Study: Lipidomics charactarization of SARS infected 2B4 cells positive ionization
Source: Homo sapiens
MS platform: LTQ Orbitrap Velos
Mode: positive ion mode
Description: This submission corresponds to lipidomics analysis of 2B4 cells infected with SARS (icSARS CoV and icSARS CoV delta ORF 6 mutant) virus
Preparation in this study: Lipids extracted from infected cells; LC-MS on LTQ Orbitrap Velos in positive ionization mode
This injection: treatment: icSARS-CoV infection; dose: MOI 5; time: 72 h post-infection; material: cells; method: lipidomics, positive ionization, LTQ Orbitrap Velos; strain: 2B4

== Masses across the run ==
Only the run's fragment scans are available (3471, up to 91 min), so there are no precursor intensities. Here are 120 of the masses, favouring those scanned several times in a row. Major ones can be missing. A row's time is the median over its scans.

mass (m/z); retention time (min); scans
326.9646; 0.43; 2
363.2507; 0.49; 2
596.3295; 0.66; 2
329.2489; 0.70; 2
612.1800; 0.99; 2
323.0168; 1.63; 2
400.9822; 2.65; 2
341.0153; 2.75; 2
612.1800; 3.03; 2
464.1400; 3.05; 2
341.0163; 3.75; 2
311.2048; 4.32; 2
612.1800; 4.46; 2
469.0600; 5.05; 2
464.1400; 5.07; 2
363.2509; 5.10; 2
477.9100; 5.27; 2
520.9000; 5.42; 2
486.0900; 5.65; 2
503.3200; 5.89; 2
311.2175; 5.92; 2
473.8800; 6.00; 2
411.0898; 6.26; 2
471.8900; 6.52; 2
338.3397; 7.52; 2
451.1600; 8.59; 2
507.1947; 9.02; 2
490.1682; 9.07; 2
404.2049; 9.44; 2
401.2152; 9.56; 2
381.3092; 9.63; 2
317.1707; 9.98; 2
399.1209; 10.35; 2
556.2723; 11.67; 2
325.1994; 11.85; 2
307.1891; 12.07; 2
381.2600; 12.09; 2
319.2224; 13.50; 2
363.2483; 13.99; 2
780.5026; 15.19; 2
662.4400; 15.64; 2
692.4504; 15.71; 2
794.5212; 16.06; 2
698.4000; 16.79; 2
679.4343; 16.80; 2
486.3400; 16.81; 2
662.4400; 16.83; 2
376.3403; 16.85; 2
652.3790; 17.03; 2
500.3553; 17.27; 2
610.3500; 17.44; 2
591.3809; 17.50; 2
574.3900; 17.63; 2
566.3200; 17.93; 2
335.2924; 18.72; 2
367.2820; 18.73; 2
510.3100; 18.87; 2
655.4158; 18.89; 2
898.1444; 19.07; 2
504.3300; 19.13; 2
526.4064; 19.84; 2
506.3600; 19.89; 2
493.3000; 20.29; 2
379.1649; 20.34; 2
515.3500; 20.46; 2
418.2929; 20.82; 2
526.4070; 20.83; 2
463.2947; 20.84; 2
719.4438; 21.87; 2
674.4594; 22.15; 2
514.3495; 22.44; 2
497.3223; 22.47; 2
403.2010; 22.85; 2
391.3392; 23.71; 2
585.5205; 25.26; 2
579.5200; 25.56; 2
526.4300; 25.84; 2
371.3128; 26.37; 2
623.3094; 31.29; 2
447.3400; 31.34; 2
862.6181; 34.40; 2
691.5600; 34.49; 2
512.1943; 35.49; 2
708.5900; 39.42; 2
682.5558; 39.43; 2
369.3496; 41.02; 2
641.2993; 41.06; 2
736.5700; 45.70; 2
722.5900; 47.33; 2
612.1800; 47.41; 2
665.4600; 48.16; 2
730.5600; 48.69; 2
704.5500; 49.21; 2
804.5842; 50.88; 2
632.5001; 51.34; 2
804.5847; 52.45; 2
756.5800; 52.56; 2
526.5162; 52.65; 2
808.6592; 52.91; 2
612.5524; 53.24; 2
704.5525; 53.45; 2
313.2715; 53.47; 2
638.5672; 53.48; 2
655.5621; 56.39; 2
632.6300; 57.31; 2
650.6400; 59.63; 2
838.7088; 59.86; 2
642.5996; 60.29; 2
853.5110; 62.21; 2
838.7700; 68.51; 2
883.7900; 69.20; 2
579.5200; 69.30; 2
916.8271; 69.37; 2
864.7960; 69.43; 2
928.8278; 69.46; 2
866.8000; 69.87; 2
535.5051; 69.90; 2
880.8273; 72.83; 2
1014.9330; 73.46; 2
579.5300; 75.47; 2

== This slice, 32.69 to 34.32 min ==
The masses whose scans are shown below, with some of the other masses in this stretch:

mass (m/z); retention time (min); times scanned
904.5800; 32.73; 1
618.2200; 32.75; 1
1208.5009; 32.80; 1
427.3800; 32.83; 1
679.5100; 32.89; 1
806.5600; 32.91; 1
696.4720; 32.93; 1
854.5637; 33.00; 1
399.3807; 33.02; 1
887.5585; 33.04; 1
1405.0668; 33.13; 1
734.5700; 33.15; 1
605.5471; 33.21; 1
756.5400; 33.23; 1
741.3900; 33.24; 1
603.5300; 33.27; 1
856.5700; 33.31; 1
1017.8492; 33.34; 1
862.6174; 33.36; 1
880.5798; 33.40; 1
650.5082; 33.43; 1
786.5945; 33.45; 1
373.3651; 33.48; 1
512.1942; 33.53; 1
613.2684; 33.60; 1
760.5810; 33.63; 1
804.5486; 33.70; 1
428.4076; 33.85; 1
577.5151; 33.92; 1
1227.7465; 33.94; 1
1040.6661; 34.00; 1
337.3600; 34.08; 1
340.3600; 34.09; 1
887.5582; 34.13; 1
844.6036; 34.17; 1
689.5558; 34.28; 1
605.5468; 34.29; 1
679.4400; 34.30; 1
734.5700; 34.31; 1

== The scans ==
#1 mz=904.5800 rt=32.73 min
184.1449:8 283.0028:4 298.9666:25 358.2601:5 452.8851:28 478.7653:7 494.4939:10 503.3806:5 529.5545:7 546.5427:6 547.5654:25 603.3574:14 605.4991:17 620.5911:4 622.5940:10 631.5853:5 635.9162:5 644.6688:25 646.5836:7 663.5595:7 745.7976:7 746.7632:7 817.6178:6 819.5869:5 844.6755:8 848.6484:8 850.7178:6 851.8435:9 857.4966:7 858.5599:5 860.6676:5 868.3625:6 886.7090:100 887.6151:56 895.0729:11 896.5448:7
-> Best ion formula, uncertain: C45H88NNaO13P+. Another ion of the same compound would help confirm this. Much of the strong signal is not assigned to this ion.

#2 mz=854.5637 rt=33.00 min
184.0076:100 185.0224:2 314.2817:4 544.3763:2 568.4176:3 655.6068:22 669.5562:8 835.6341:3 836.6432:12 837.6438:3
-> Best ion formula, uncertain: C50H81NO8P+. This scan alone may not settle the call.

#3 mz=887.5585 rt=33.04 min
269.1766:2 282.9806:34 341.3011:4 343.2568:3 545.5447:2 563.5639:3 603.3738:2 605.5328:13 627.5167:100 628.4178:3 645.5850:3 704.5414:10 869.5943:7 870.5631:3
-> C45H85NaO13P+; most likely C45H85O13P as [M+Na]+. No structure assigned. Likely class: Glycerophospholipids. This scan alone may not settle the call.
Peaks:
282.9806 C5H9NaO10P+
605.5328 C35H73O7+
627.5167 C37H71O7+

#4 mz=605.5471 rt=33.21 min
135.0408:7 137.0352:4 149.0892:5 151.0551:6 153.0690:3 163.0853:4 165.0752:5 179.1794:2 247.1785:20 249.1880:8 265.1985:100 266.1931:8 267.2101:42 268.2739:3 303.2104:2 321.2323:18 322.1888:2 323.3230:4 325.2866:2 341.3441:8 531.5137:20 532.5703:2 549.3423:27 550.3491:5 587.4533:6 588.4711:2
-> Composition C39H73O4+; not identified further. This scan alone may not settle the call.

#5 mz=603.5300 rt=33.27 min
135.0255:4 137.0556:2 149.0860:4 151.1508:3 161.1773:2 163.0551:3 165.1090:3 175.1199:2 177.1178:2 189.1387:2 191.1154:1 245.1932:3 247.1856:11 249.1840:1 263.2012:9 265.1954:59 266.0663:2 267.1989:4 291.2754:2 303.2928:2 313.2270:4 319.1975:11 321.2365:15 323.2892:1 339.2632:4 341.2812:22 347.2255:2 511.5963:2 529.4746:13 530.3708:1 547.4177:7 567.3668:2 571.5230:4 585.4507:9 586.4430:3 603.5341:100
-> Composition C39H71O4+; not identified further. This scan alone may not settle the call.

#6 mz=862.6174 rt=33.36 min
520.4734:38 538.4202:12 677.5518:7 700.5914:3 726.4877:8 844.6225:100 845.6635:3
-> Best ion formula, uncertain: C46H88NO13+. This scan alone may not settle the call.

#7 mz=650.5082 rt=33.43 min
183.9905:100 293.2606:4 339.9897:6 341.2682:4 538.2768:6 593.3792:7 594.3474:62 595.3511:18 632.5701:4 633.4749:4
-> Likely inorganic or metal-containing ion. This scan alone may not settle the call.

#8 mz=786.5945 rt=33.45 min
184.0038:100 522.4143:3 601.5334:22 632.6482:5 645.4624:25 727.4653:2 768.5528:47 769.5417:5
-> Best ion formula, uncertain: C44H85NO8P+. This scan alone may not settle the call.

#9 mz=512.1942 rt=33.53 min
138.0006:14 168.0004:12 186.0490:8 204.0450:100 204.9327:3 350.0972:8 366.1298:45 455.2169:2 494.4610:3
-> Composition C20H34NO14+; not identified further. This scan alone may not settle the call.

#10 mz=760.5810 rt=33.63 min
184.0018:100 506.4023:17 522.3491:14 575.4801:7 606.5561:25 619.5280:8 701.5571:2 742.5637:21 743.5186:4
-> Composition C42H83NO8P+; not identified further.

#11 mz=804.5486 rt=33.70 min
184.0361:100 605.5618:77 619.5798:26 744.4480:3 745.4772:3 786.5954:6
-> Tentatively the lipid PC 38:7 (C46H78NO8P, [M+H]+).
Peaks:
184.0361 C4H11NO5P+
605.5618 C43H73O+
619.5798 C44H75O+

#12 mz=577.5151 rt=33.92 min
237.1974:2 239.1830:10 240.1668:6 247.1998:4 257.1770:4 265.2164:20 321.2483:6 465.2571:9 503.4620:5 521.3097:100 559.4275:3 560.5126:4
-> Best ion formula, uncertain: C37H69O4+. This scan alone may not settle the call. Much of the strong signal is not assigned to this ion.

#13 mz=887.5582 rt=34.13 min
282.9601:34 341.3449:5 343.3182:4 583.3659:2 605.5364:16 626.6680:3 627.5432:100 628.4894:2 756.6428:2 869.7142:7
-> Tentatively the lipid PI 38:4 (C47H83O13P, [M+H]+). This scan alone may not settle the call.
Peaks:
627.5432 C38H76O4P+

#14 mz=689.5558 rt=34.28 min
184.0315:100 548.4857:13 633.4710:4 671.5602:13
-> Best ion formula, uncertain: C38H78N2O6P+. This scan alone may not settle the call.

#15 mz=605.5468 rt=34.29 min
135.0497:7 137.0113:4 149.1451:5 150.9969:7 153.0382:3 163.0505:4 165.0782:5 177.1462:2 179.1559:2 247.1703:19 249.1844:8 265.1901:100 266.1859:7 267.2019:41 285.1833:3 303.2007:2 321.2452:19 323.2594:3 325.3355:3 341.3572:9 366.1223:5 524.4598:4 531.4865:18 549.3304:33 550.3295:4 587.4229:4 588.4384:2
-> Composition C39H73O4+; not identified further. This scan alone may not settle the call.

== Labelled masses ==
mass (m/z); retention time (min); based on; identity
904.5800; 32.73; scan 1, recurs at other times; tentatively C45H88NNaO13P+ (the spectrum may be mixed) (perhaps background, or a peak's tail)
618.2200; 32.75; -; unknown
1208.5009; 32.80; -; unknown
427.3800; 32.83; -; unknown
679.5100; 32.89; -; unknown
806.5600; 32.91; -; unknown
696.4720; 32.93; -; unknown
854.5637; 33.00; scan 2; tentatively C50H81NO8P+
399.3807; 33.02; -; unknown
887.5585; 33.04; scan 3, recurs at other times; probably C45H85O13P [M+Na]+ (perhaps background, or a peak's tail)
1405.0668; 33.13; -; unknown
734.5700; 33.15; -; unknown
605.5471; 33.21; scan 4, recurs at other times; probably C39H73O4+ (perhaps background, or a peak's tail)
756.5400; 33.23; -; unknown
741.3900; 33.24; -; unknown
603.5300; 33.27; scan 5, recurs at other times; probably C39H71O4+ (perhaps background, or a peak's tail)
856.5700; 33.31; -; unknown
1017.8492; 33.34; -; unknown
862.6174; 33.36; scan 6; tentatively C46H88NO13+
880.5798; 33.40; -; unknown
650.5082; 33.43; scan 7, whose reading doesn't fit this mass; unknown
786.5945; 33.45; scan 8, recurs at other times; tentatively C44H85NO8P+ (perhaps background, or a peak's tail)
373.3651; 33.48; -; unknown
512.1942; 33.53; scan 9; probably C20H34NO14+
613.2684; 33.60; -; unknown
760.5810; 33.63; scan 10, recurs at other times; probably C42H83NO8P+ (perhaps background, or a peak's tail)
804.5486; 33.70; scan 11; tentatively PC 38:7, C46H78NO8P [M+H]+
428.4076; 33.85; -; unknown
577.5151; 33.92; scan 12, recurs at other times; tentatively C37H69O4+ (the spectrum may be mixed) (perhaps background, or a peak's tail)
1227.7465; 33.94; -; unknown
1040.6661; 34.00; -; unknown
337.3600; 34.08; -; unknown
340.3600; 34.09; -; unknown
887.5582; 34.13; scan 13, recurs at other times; tentatively PI 38:4, C47H83O13P [M+H]+ (perhaps background, or a peak's tail)
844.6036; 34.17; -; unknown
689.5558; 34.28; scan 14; tentatively C38H78N2O6P+
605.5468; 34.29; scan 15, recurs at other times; probably C39H73O4+ (perhaps background, or a peak's tail)
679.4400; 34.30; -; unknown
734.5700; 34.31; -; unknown